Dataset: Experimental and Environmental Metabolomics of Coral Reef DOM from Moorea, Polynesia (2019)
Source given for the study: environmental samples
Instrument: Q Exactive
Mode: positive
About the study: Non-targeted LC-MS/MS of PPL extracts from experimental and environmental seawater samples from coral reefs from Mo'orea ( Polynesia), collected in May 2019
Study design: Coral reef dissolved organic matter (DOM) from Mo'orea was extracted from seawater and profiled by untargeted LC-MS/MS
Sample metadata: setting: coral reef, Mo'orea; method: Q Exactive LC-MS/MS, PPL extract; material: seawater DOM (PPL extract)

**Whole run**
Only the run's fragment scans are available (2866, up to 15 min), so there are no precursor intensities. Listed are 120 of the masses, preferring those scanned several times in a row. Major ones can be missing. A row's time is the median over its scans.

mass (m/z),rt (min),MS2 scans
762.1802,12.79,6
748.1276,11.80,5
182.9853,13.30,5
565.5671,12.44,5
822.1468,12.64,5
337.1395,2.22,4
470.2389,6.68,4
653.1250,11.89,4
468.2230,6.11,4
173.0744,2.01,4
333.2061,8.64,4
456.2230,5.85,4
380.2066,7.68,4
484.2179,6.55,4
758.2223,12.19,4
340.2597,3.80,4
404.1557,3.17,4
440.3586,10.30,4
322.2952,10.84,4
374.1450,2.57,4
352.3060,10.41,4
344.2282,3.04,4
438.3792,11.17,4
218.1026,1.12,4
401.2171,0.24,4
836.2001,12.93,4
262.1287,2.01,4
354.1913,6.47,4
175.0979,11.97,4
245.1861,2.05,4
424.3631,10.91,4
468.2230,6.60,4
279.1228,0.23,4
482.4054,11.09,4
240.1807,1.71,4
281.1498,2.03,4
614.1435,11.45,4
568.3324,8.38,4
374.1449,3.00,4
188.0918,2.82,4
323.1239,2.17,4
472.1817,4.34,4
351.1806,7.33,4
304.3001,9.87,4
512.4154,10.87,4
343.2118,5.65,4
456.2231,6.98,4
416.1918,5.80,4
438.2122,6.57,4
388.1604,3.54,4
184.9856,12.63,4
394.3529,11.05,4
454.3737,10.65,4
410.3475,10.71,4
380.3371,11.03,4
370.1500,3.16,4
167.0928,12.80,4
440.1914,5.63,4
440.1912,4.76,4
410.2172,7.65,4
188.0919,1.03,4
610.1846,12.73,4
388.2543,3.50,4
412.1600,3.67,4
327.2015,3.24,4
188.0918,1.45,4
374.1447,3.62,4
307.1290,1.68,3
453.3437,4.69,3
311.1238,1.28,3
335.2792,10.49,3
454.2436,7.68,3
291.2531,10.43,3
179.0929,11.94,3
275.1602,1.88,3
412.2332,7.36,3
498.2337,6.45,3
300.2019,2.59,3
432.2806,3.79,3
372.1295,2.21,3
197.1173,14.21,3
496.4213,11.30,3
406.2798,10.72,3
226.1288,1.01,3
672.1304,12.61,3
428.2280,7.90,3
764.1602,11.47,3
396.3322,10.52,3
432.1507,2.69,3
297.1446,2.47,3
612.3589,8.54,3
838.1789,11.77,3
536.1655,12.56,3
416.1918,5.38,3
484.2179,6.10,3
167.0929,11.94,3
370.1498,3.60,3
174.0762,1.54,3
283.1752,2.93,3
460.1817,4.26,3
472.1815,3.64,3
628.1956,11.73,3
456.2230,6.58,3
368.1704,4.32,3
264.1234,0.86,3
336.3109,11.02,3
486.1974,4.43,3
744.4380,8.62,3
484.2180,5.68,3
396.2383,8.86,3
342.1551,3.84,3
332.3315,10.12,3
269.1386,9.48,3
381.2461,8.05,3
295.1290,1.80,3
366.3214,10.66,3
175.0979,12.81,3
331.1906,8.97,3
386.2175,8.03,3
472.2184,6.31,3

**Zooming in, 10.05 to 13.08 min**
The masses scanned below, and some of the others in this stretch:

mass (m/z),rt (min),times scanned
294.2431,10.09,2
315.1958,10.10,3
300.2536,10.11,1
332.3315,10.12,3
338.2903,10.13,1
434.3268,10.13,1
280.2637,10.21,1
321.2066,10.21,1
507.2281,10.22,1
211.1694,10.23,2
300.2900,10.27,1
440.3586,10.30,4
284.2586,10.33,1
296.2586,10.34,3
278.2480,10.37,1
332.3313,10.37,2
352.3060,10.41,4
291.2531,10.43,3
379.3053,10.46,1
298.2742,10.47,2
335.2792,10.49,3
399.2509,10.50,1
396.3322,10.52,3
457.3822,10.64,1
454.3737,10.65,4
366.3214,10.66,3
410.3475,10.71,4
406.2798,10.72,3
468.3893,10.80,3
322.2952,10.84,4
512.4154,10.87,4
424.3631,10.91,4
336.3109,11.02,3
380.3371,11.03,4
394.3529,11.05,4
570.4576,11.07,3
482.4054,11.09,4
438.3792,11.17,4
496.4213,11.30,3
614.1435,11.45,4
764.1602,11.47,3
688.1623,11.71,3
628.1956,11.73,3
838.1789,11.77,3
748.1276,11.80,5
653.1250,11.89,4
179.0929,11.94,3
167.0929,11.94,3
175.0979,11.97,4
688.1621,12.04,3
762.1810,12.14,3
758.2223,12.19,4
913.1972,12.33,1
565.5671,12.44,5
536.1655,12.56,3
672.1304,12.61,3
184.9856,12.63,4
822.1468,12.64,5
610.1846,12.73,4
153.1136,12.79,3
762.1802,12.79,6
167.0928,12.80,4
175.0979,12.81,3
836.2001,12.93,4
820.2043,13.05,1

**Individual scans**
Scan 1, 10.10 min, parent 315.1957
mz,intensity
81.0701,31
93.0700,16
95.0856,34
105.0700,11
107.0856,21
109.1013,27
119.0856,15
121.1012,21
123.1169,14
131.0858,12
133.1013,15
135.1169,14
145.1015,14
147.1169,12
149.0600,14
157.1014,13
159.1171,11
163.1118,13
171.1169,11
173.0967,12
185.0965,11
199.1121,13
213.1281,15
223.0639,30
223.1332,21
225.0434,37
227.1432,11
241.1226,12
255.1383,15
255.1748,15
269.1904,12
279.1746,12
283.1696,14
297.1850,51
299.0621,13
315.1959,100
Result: Composition C20H27O3+; not identified further.
Peak assignments: m/z 315.1959 C20H27O3+ precursor; m/z 297.1850 C20H25O2+; m/z 283.1696 C19H23O2+; m/z 279.1746 C20H23O+; m/z 269.1904 C19H25O+; m/z 255.1748 C18H23O+; m/z 255.1383 C17H19O2+; m/z 241.1226 C16H17O2+; m/z 227.1432 C16H19O+; m/z 223.1332 C13H19O3+; m/z 213.1281 C15H17O+; m/z 199.1121 C14H15O+; m/z 185.0965 C13H13O+; m/z 173.0967 C12H13O+; m/z 171.1169 C13H15+; m/z 163.1118 C11H15O+; m/z 159.1171 C12H15+; m/z 157.1014 C12H13+; m/z 149.0600 C9H9O2+; m/z 147.1169 C11H15+; m/z 145.1015 C11H13+; m/z 135.1169 C10H15+; m/z 133.1013 C10H13+; m/z 131.0858 C10H11+; m/z 123.1169 C9H15+; m/z 121.1012 C9H13+; m/z 119.0856 C9H11+; m/z 109.1013 C8H13+; m/z 107.0856 C8H11+; m/z 105.0700 C8H9+; m/z 95.0856 C7H11+; m/z 93.0700 C7H9+; m/z 81.0701 C6H9+

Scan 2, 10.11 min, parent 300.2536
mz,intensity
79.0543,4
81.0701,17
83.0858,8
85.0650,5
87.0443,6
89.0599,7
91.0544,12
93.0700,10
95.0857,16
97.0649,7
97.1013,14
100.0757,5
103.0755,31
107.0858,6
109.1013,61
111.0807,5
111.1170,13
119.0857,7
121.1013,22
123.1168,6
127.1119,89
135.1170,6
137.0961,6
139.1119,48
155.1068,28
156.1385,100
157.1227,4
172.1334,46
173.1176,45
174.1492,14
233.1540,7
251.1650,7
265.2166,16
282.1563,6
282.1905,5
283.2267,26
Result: Composition C17H34NO3+; not identified further.
Peak assignments: m/z 283.2267 C17H31O3+; m/z 265.2166 C17H29O2+; m/z 174.1492 C9H20NO2+; m/z 173.1176 C9H17O3+; m/z 172.1334 C9H18NO2+; m/z 157.1227 C9H17O2+; m/z 156.1385 C9H18NO+; m/z 155.1068 C9H15O2+; m/z 139.1119 C9H15O+; m/z 137.0961 C9H13O+; m/z 135.1170 C10H15+; m/z 127.1119 C8H15O+; m/z 123.1168 C9H15+; m/z 121.1013 C9H13+; m/z 119.0857 C9H11+; m/z 111.1170 C8H15+; m/z 111.0807 C7H11O+; m/z 109.1013 C8H13+; m/z 107.0858 C8H11+; m/z 103.0755 C5H11O2+; m/z 100.0757 C5H10NO+; m/z 97.1013 C7H13+; m/z 97.0649 C6H9O+; m/z 95.0857 C7H11+; m/z 93.0700 C7H9+; m/z 91.0544 C7H7+; m/z 87.0443 C4H7O2+; m/z 85.0650 C5H9O+; m/z 83.0858 C6H11+; m/z 81.0701 C6H9+; m/z 79.0543 C6H7+

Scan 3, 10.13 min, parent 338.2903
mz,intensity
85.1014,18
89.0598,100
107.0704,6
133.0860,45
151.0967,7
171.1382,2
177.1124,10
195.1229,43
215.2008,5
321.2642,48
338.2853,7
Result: Ion C17H40NO5+, likely [M+NH4]+ of C17H36O5; structure open. Class: Organooxygen compounds.
Candidates for C17H36O5 [M+NH4]+, with the chance of each: 0.34 2-[2-[2-(2-nonoxyethoxy)ethoxy]ethoxy]ethanol, CCCCCCCCCOCCOCCOCCOCCO; 0.06 2-[2-[2-[2-(7-methyloctoxy)ethoxy]ethoxy]ethoxy]ethanol, CC(C)CCCCCCOCCOCCOCCOCCO; 0.60 none of these
Peak assignments: m/z 321.2642 C17H37O5+; m/z 195.1229 C8H19O5+; m/z 151.0967 C6H15O4+; m/z 107.0704 C4H11O3+; m/z 85.1014 C6H13+

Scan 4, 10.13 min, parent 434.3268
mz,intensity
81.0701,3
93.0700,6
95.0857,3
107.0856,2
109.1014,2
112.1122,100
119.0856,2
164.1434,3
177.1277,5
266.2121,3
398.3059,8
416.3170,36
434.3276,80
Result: Composition C26H44NO4+; not identified further. Class: Steroids and steroid derivatives.
Peak assignments: m/z 434.3276 C26H44NO4+ precursor; m/z 416.3170 C26H42NO3+; m/z 398.3059 C26H40NO2+; m/z 177.1277 C12H17O+; m/z 112.1122 C7H14N+; m/z 93.0700 C7H9+

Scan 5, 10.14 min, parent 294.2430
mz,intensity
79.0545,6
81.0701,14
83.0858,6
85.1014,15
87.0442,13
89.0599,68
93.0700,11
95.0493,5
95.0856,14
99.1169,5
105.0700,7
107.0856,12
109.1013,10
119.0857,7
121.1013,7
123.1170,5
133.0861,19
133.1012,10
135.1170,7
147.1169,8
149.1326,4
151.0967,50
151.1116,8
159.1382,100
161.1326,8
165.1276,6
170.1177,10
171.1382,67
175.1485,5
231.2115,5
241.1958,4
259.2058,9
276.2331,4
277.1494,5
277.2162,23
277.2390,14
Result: Composition C18H32NO2+; not identified further.
Peak assignments: m/z 277.2162 C18H29O2+; m/z 276.2331 C18H30NO+; m/z 259.2058 C18H27O+; m/z 241.1958 C18H25+; m/z 231.2115 C17H27+; m/z 175.1485 C13H19+; m/z 171.1382 C10H19O2+; m/z 170.1177 C9H16NO2+; m/z 165.1276 C11H17O+; m/z 161.1326 C12H17+; m/z 159.1382 C9H19O2+; m/z 151.1116 C10H15O+; m/z 149.1326 C11H17+; m/z 147.1169 C11H15+; m/z 135.1170 C10H15+; m/z 133.1012 C10H13+; m/z 123.1170 C9H15+; m/z 121.1013 C9H13+; m/z 119.0857 C9H11+; m/z 109.1013 C8H13+; m/z 107.0856 C8H11+; m/z 105.0700 C8H9+; m/z 99.1169 C7H15+; m/z 95.0856 C7H11+; m/z 95.0493 C6H7O+; m/z 93.0700 C7H9+; m/z 87.0442 C4H7O2+; m/z 85.1014 C6H13+; m/z 83.0858 C6H11+; m/z 81.0701 C6H9+; m/z 79.0545 C6H7+

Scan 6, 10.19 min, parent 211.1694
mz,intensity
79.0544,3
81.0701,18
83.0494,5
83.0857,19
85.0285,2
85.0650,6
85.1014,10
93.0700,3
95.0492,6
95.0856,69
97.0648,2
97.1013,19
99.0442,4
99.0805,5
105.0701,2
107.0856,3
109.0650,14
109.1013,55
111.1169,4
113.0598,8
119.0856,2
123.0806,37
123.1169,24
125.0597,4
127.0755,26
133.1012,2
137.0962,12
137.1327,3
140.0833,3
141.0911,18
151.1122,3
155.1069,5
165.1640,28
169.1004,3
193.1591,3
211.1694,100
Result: Ion C13H23O2+, likely [M+H]+ of C13H22O2; structure open.
Peak assignments: m/z 211.1694 C13H23O2+ precursor; m/z 193.1591 C13H21O+; m/z 165.1640 C12H21+; m/z 155.1069 C9H15O2+; m/z 151.1122 C10H15O+; m/z 141.0911 C8H13O2+; m/z 137.1327 C10H17+; m/z 137.0962 C9H13O+; m/z 127.0755 C7H11O2+; m/z 125.0597 C7H9O2+; m/z 123.1169 C9H15+; m/z 123.0806 C8H11O+; m/z 113.0598 C6H9O2+; m/z 111.1169 C8H15+; m/z 109.1013 C8H13+; m/z 109.0650 C7H9O+; m/z 107.0856 C8H11+; m/z 99.0805 C6H11O+; m/z 99.0442 C5H7O2+; m/z 97.1013 C7H13+; m/z 95.0856 C7H11+; m/z 95.0492 C6H7O+; m/z 93.0700 C7H9+; m/z 85.1014 C6H13+; m/z 85.0650 C5H9O+; m/z 83.0857 C6H11+; m/z 83.0494 C5H7O+; m/z 81.0701 C6H9+

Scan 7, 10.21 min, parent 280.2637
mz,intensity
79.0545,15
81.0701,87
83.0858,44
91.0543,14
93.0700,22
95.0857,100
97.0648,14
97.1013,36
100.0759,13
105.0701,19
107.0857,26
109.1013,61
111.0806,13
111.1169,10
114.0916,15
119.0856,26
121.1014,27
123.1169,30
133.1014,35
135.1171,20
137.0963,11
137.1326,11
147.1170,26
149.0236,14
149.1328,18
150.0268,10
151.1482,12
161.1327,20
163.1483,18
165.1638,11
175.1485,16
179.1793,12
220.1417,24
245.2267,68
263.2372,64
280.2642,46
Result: Composition C18H34NO+; not identified further.
Peak assignments: m/z 280.2642 C18H34NO+ precursor; m/z 263.2372 C18H31O+; m/z 245.2267 C18H29+; m/z 179.1793 C13H23+; m/z 165.1638 C12H21+; m/z 163.1483 C12H19+; m/z 151.1482 C11H19+; m/z 149.1328 C11H17+; m/z 147.1170 C11H15+; m/z 137.1326 C10H17+; m/z 137.0963 C9H13O+; m/z 135.1171 C10H15+; m/z 133.1014 C10H13+; m/z 123.1169 C9H15+; m/z 121.1014 C9H13+; m/z 119.0856 C9H11+; m/z 114.0916 C6H12NO+; m/z 111.1169 C8H15+; m/z 111.0806 C7H11O+; m/z 109.1013 C8H13+; m/z 107.0857 C8H11+; m/z 105.0701 C8H9+; m/z 100.0759 C5H10NO+; m/z 97.1013 C7H13+; m/z 97.0648 C6H9O+; m/z 95.0857 C7H11+; m/z 93.0700 C7H9+; m/z 91.0543 C7H7+; m/z 83.0858 C6H11+; m/z 81.0701 C6H9+; m/z 79.0545 C6H7+

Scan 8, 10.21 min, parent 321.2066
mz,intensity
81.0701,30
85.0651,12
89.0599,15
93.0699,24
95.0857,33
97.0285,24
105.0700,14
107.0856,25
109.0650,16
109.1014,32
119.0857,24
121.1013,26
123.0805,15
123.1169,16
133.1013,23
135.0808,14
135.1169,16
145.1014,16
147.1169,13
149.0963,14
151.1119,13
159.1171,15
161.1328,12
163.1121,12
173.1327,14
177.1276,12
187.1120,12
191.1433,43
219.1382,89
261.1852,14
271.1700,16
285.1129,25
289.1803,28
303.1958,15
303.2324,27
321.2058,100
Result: Composition C19H29O4+; not identified further.
Peak assignments: m/z 321.2058 C19H29O4+ precursor; m/z 303.1958 C19H27O3+; m/z 289.1803 C18H25O3+; m/z 271.1700 C18H23O2+; m/z 261.1852 C17H25O2+; m/z 219.1382 C14H19O2+; m/z 191.1433 C13H19O+; m/z 187.1120 C13H15O+; m/z 177.1276 C12H17O+; m/z 173.1327 C13H17+; m/z 163.1121 C11H15O+; m/z 161.1328 C12H17+; m/z 159.1171 C12H15+; m/z 151.1119 C10H15O+; m/z 149.0963 C10H13O+; m/z 147.1169 C11H15+; m/z 145.1014 C11H13+; m/z 135.1169 C10H15+; m/z 135.0808 C9H11O+; m/z 133.1013 C10H13+; m/z 123.1169 C9H15+; m/z 123.0805 C8H11O+; m/z 121.1013 C9H13+; m/z 119.0857 C9H11+; m/z 109.1014 C8H13+; m/z 109.0650 C7H9O+; m/z 107.0856 C8H11+; m/z 105.0700 C8H9+; m/z 97.0285 C5H5O2+; m/z 95.0857 C7H11+; m/z 93.0699 C7H9+; m/z 85.0651 C5H9O+; m/z 81.0701 C6H9+

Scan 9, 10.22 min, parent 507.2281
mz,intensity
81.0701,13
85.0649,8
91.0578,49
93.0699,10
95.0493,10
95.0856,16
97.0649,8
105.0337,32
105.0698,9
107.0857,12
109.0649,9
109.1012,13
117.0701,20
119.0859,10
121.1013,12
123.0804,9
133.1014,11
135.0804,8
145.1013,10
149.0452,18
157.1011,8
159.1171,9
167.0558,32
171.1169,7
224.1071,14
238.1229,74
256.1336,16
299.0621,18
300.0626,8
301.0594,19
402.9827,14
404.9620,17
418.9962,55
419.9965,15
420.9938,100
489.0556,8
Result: Composition C32H31N2O4+; not identified further. This scan alone may not settle the call. Much of the strong signal is not assigned to this ion.

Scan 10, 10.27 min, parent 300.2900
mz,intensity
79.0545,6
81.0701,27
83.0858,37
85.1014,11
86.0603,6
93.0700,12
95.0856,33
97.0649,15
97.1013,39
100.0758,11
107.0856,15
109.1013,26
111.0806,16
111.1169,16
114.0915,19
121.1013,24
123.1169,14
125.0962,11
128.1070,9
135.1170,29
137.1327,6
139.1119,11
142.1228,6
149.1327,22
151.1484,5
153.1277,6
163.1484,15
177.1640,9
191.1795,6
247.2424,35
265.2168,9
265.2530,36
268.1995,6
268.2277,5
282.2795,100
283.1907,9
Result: Composition C18H38NO2+; not identified further.
Peak assignments: m/z 282.2795 C18H36NO+; m/z 265.2530 C18H33O+; m/z 247.2424 C18H31+; m/z 163.1484 C12H19+; m/z 153.1277 C10H17O+; m/z 151.1484 C11H19+; m/z 149.1327 C11H17+; m/z 142.1228 C8H16NO+; m/z 139.1119 C9H15O+; m/z 137.1327 C10H17+; m/z 135.1170 C10H15+; m/z 128.1070 C7H14NO+; m/z 125.0962 C8H13O+; m/z 123.1169 C9H15+; m/z 121.1013 C9H13+; m/z 114.0915 C6H12NO+; m/z 111.1169 C8H15+; m/z 111.0806 C7H11O+; m/z 109.1013 C8H13+; m/z 107.0856 C8H11+; m/z 100.0758 C5H10NO+; m/z 97.1013 C7H13+; m/z 97.0649 C6H9O+; m/z 95.0856 C7H11+; m/z 93.0700 C7H9+; m/z 86.0603 C4H8NO+; m/z 85.1014 C6H13+; m/z 83.0858 C6H11+; m/z 81.0701 C6H9+; m/z 79.0545 C6H7+

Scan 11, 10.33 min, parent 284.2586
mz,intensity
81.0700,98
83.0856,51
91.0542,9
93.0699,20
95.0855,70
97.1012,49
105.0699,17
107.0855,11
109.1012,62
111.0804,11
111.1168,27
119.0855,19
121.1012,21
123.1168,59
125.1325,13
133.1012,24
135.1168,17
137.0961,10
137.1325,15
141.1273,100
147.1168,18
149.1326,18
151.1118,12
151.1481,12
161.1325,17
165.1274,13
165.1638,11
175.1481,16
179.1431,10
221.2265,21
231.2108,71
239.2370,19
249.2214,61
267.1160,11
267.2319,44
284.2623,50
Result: Composition C17H34NO2+; not identified further.
Peak assignments: m/z 267.2319 C17H31O2+; m/z 249.2214 C17H29O+; m/z 239.2370 C16H31O+; m/z 231.2108 C17H27+; m/z 221.2265 C16H29+; m/z 165.1638 C12H21+; m/z 151.1481 C11H19+; m/z 151.1118 C10H15O+; m/z 149.1326 C11H17+; m/z 147.1168 C11H15+; m/z 141.1273 C9H17O+; m/z 137.1325 C10H17+; m/z 137.0961 C9H13O+; m/z 135.1168 C10H15+; m/z 133.1012 C10H13+; m/z 125.1325 C9H17+; m/z 123.1168 C9H15+; m/z 121.1012 C9H13+; m/z 119.0855 C9H11+; m/z 111.1168 C8H15+; m/z 111.0804 C7H11O+; m/z 109.1012 C8H13+; m/z 107.0855 C8H11+; m/z 105.0699 C8H9+; m/z 97.1012 C7H13+; m/z 95.0855 C7H11+; m/z 93.0699 C7H9+; m/z 91.0542 C7H7+; m/z 83.0856 C6H11+; m/z 81.0700 C6H9+

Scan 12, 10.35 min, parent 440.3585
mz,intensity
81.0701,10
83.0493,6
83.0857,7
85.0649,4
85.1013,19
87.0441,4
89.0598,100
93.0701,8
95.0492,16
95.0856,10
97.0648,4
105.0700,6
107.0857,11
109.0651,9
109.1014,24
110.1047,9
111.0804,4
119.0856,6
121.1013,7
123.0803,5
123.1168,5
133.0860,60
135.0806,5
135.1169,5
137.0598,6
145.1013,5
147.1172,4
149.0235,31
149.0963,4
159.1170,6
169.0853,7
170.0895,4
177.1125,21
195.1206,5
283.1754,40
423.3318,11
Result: Ion C22H50NO7+, likely [M+NH4]+ of C22H46O7; structure open.
Candidates for C22H46O7 [M+NH4]+, with the chance of each: 0.44 CCCCCCCCCCOCCOCCOCCOCCOCCOCCO; 0.05 CC(C)CCCCCCCOCCOCCOCCOCCOCCOCCO; 0.51 none of these
Peak assignments: m/z 423.3318 C22H47O7+; m/z 283.1754 C12H27O7+; m/z 177.1125 C8H17O4+; m/z 169.0853 C9H13O3+; m/z 159.1170 C12H15+; m/z 149.0963 C10H13O+; m/z 147.1172 C11H15+; m/z 145.1013 C11H13+; m/z 137.0598 C8H9O2+; m/z 135.1169 C10H15+; m/z 135.0806 C9H11O+; m/z 133.0860 C6H13O3+; m/z 123.1168 C9H15+; m/z 123.0803 C8H11O+; m/z 121.1013 C9H13+; m/z 119.0856 C9H11+; m/z 111.0804 C7H11O+; m/z 109.1014 C8H13+; m/z 109.0651 C7H9O+; m/z 107.0857 C8H11+; m/z 105.0700 C8H9+; m/z 97.0648 C6H9O+; m/z 95.0856 C7H11+; m/z 95.0492 C6H7O+; m/z 93.0701 C7H9+; m/z 89.0598 C4H9O2+; m/z 85.1013 C6H13+; m/z 85.0649 C5H9O+; m/z 83.0857 C6H11+; m/z 83.0493 C5H7O+; m/z 81.0701 C6H9+

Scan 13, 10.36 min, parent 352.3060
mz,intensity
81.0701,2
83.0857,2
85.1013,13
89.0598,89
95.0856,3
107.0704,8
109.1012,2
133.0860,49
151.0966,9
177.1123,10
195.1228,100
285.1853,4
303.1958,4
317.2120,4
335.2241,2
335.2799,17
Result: Ion C18H42NO5+, likely [M+NH4]+ of C18H38O5; structure open. Class: Organooxygen compounds.
Candidates for C18H38O5 [M+NH4]+, with the chance of each: 0.37 2-[2-[2-(2-decoxyethoxy)ethoxy]ethoxy]ethanol, CCCCCCCCCCOCCOCCOCCOCCO; 0.05 2-[2-[2-[2-(8-methylnonoxy)ethoxy]ethoxy]ethoxy]ethanol, CC(C)CCCCCCCOCCOCCOCCOCCO; 0.58 none of these
Peak assignments: m/z 335.2799 C18H39O5+; m/z 195.1228 C8H19O5+; m/z 151.0966 C6H15O4+; m/z 107.0704 C4H11O3+; m/z 85.1013 C6H13+

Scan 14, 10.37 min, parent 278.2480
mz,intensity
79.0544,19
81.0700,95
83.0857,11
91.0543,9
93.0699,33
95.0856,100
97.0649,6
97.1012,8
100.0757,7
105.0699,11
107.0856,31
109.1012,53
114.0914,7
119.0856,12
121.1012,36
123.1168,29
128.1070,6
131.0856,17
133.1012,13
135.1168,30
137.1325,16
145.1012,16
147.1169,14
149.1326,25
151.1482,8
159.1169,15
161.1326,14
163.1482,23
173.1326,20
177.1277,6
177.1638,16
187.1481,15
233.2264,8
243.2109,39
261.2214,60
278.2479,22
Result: Composition C18H32NO+; not identified further.
Peak assignments: m/z 278.2479 C18H32NO+ precursor; m/z 261.2214 C18H29O+; m/z 243.2109 C18H27+; m/z 233.2264 C17H29+; m/z 177.1638 C13H21+; m/z 177.1277 C12H17O+; m/z 163.1482 C12H19+; m/z 161.1326 C12H17+; m/z 151.1482 C11H19+; m/z 149.1326 C11H17+; m/z 147.1169 C11H15+; m/z 145.1012 C11H13+; m/z 137.1325 C10H17+; m/z 135.1168 C10H15+; m/z 133.1012 C10H13+; m/z 131.0856 C10H11+; m/z 128.1070 C7H14NO+; m/z 123.1168 C9H15+; m/z 121.1012 C9H13+; m/z 119.0856 C9H11+; m/z 114.0914 C6H12NO+; m/z 109.1012 C8H13+; m/z 107.0856 C8H11+; m/z 105.0699 C8H9+; m/z 100.0757 C5H10NO+; m/z 97.1012 C7H13+; m/z 97.0649 C6H9O+; m/z 95.0856 C7H11+; m/z 93.0699 C7H9+; m/z 91.0543 C7H7+; m/z 83.0857 C6H11+; m/z 81.0700 C6H9+; m/z 79.0544 C6H7+

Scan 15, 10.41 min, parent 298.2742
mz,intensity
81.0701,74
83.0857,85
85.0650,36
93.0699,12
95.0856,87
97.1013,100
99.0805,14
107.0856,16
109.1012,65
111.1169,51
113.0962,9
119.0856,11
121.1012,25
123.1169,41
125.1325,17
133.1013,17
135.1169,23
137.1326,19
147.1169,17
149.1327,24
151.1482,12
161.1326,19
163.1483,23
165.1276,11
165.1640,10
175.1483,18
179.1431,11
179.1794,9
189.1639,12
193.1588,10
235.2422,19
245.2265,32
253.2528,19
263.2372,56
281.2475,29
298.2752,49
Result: Composition C18H36NO2+; not identified further.
Peak assignments: m/z 298.2752 C18H36NO2+ precursor; m/z 281.2475 C18H33O2+; m/z 263.2372 C18H31O+; m/z 253.2528 C17H33O+; m/z 245.2265 C18H29+; m/z 235.2422 C17H31+; m/z 179.1794 C13H23+; m/z 165.1640 C12H21+; m/z 163.1483 C12H19+; m/z 161.1326 C12H17+; m/z 151.1482 C11H19+; m/z 149.1327 C11H17+; m/z 147.1169 C11H15+; m/z 137.1326 C10H17+; m/z 135.1169 C10H15+; m/z 133.1013 C10H13+; m/z 125.1325 C9H17+; m/z 123.1169 C9H15+; m/z 121.1012 C9H13+; m/z 119.0856 C9H11+; m/z 113.0962 C7H13O+; m/z 111.1169 C8H15+; m/z 109.1012 C8H13+; m/z 107.0856 C8H11+; m/z 99.0805 C6H11O+; m/z 97.1013 C7H13+; m/z 95.0856 C7H11+; m/z 93.0699 C7H9+; m/z 85.0650 C5H9O+; m/z 83.0857 C6H11+; m/z 81.0701 C6H9+

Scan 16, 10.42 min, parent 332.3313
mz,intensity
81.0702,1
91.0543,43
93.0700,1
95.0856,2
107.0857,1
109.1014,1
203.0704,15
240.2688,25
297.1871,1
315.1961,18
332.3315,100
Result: Benzyl-dimethyl-tetradecylammonium, CCCCCCCCCCCCCC[N+](C)(C)Cc1ccccc1 or a close isomer (C23H42N, [M]+). Class: Benzene and substituted derivatives.
Peak assignments: m/z 332.3315 C23H42N+ precursor; m/z 240.2688 C16H34N+; m/z 91.0543 C7H7+

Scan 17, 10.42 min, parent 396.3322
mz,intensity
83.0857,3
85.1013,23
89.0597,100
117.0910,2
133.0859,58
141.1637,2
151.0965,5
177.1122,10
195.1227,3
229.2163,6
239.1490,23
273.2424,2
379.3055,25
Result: Tentatively 2-[2-[2-[2-(2-decoxyethoxy)ethoxy]ethoxy]ethoxy]ethanol, CCCCCCCCCCOCCOCCOCCOCCOCCO or a related isomer (C20H42O6, [M+NH4]+).
Peak assignments: m/z 379.3055 C20H43O6+; m/z 239.1490 C10H23O6+; m/z 177.1122 C8H17O4+; m/z 151.0965 C6H15O4+; m/z 133.0859 C6H13O3+; m/z 89.0597 C4H9O2+; m/z 85.1013 C6H13+

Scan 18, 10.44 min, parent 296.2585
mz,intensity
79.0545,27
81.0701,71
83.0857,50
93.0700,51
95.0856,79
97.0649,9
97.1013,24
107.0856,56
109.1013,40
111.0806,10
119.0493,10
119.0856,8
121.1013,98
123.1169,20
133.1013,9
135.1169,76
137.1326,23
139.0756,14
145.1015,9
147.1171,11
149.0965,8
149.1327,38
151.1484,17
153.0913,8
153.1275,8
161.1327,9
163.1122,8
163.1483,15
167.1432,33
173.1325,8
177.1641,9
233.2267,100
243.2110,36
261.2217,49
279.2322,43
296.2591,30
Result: Composition C18H34NO2+; not identified further.
Peak assignments: m/z 296.2591 C18H34NO2+ precursor; m/z 279.2322 C18H31O2+; m/z 261.2217 C18H29O+; m/z 243.2110 C18H27+; m/z 233.2267 C17H29+; m/z 177.1641 C13H21+; m/z 167.1432 C11H19O+; m/z 163.1483 C12H19+; m/z 161.1327 C12H17+; m/z 153.1275 C10H17O+; m/z 153.0913 C9H13O2+; m/z 151.1484 C11H19+; m/z 149.1327 C11H17+; m/z 149.0965 C10H13O+; m/z 147.1171 C11H15+; m/z 145.1015 C11H13+; m/z 139.0756 C8H11O2+; m/z 137.1326 C10H17+; m/z 135.1169 C10H15+; m/z 133.1013 C10H13+; m/z 123.1169 C9H15+; m/z 121.1013 C9H13+; m/z 119.0856 C9H11+; m/z 119.0493 C8H7O+; m/z 111.0806 C7H11O+; m/z 109.1013 C8H13+; m/z 107.0856 C8H11+; m/z 97.1013 C7H13+; m/z 97.0649 C6H9O+; m/z 95.0856 C7H11+; m/z 93.0700 C7H9+; m/z 83.0857 C6H11+; m/z 81.0701 C6H9+; m/z 79.0545 C6H7+

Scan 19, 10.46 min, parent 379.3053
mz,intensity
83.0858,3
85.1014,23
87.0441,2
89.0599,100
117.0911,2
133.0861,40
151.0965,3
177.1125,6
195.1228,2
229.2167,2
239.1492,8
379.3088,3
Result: Appears at about the same time as scan 17, and together they fit one molecule, C20H42O6, as [M+NH4]+ there and [M+H]+ here. So this ion is probably C20H43O6+.
Peak assignments: m/z 379.3088 C20H43O6+ precursor; m/z 239.1492 C10H23O6+; m/z 177.1125 C8H17O4+; m/z 133.0861 C6H13O3+; m/z 89.0599 C4H9O2+; m/z 85.1014 C6H13+

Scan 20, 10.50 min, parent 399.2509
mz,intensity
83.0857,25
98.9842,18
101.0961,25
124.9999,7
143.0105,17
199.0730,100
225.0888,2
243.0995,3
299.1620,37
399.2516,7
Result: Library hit: Tri(butoxyethyl)phosphate; C18H39O7P; [M+H]+; CCCCOCCOP(=O)(OCCOCCCC)OCCOCCCC. Belongs to Organic acids and derivatives > Organic phosphoric acids and derivatives.
Peak assignments: m/z 399.2516 C18H40O7P+ precursor; m/z 299.1620 C12H28O6P+ from *OP(=O)(OCCOCCCC)OCCOCCCC; m/z 243.0995 C8H20O6P+; m/z 225.0888 C8H18O5P+; m/z 199.0730 C6H16O5P+; m/z 143.0105 C2H8O5P+; m/z 124.9999 C2H6O4P+; m/z 101.0961 C6H13O+ from *CCOCCCC; m/z 98.9842 H4O4P+; m/z 83.0857 C6H11+

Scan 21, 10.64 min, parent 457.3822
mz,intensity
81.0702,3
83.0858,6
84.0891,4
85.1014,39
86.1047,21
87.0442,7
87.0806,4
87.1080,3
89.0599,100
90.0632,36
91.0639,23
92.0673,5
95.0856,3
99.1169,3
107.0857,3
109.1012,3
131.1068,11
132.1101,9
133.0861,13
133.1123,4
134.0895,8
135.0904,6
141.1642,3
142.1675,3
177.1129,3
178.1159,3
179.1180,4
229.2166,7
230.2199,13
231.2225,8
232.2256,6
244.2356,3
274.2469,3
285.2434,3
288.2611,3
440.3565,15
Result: Mass differences fit NH3 to 440.3565. Small ions: 133.0861 C6H13O3+, 131.1068 C7H15O2+, 89.0599 C4H9O2+, 87.0442 C4H7O2+, 85.1014 C6H13+, 83.0858 C6H11+. Possible markers: 89.0599 (polyethylene glycol unit). Formula: undetermined. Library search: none.

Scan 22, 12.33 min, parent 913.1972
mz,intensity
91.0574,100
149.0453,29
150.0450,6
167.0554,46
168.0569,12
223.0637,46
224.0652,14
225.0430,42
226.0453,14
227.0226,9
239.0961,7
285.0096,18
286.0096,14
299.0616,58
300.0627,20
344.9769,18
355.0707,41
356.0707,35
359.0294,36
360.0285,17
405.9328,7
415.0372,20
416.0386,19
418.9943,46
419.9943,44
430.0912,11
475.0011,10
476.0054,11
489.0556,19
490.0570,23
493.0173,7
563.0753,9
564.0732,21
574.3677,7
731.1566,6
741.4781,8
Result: Reads as siloxane background ion.

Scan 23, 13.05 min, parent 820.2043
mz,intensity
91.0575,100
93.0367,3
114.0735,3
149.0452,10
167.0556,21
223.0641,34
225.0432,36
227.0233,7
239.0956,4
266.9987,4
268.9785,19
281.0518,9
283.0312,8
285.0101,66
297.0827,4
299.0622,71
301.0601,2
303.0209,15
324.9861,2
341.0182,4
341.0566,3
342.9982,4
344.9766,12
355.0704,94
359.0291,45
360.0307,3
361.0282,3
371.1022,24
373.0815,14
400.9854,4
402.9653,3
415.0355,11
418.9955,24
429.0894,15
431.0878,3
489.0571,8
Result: Reads as siloxane background ion.

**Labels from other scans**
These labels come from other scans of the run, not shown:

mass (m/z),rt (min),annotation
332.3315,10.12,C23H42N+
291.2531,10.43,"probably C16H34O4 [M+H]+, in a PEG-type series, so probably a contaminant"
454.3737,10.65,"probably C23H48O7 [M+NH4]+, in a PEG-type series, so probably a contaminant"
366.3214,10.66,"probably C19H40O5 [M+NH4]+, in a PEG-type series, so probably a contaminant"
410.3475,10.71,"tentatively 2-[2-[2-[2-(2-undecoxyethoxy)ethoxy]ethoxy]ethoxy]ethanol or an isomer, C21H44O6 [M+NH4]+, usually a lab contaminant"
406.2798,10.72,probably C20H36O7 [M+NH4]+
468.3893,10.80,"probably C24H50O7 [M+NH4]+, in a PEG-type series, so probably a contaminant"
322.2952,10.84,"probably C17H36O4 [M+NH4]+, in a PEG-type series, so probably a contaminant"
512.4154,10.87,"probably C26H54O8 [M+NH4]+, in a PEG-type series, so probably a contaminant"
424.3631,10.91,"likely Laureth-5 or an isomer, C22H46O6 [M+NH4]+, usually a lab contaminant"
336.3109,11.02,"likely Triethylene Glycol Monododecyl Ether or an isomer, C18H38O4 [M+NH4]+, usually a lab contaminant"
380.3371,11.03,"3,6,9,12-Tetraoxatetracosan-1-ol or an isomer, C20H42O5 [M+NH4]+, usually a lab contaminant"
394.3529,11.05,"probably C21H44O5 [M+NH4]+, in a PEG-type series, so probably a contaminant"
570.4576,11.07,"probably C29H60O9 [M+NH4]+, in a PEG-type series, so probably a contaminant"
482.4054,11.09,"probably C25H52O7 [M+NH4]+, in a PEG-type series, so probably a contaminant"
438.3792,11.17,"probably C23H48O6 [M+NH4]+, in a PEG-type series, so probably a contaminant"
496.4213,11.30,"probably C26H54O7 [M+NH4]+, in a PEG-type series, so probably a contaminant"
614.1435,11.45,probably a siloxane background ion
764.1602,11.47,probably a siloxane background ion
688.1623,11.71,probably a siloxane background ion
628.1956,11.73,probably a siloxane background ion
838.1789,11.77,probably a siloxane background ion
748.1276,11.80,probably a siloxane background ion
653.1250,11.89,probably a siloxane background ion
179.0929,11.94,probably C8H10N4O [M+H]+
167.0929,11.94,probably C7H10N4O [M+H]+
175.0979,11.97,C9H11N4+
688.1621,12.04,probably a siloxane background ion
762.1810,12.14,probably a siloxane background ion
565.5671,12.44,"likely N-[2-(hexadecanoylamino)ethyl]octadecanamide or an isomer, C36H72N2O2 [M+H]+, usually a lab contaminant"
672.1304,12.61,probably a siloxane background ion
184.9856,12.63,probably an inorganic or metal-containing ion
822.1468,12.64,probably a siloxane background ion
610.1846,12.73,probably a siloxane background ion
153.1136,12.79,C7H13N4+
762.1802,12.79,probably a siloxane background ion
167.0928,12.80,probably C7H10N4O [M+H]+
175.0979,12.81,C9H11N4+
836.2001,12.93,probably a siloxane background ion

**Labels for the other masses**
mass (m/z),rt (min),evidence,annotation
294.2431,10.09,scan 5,C18H32NO2+
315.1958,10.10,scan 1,C20H27O3+
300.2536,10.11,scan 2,C17H34NO3+
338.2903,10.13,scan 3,probably C17H36O5 [M+NH4]+
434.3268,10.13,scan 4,C26H44NO4+
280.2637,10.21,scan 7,C18H34NO+
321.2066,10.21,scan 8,C19H29O4+
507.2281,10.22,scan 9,probably C32H31N2O4+ (the spectrum may be mixed)
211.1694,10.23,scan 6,probably C13H22O2 [M+H]+
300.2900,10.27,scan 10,C18H38NO2+
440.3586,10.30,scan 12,"probably C22H46O7 [M+NH4]+, in a PEG-type series, so probably a contaminant"
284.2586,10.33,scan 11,C17H34NO2+
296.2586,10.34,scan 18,C18H34NO2+
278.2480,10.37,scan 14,C18H32NO+
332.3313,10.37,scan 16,"Benzyl-dimethyl-tetradecylammonium or an isomer, C23H42N [M]+, usually a lab contaminant"
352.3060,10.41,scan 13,"probably C18H38O5 [M+NH4]+, in a PEG-type series, so probably a contaminant"
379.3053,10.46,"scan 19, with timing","probably [M+H]+ of the molecule that gives 396.3322 (C20H42O6), usually a lab contaminant"
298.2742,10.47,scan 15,C18H36NO2+
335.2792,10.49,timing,"probably [M+H]+ of the molecule that gives 352.3060 (C18H38O5), in a PEG-type series, so probably a contaminant"
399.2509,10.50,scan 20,"putatively Tri(butoxyethyl)phosphate, C18H39O7P [M+H]+, usually a lab contaminant"
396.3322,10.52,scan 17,"tentatively 2-[2-[2-[2-(2-decoxyethoxy)ethoxy]ethoxy]ethoxy]ethanol or an isomer, C20H42O6 [M+NH4]+, usually a lab contaminant"
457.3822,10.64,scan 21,unknown
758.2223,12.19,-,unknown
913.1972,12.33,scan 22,probably a siloxane background ion
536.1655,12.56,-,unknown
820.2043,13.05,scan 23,probably a siloxane background ion

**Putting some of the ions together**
- At 10.41 min, 2 masses probably come from one molecule, C18H38O5, in a PEG-type series, so probably a contaminant: 352.3060 [M+NH4]+ and 335.2792 [M+H]+.
- At 10.52 min, 2 masses probably come from one molecule, tentatively 2-[2-[2-[2-(2-decoxyethoxy)ethoxy]ethoxy]ethoxy]ethanol or an isomer (C20H42O6), usually a lab contaminant: 396.3322 [M+NH4]+ and 379.3053 [M+H]+.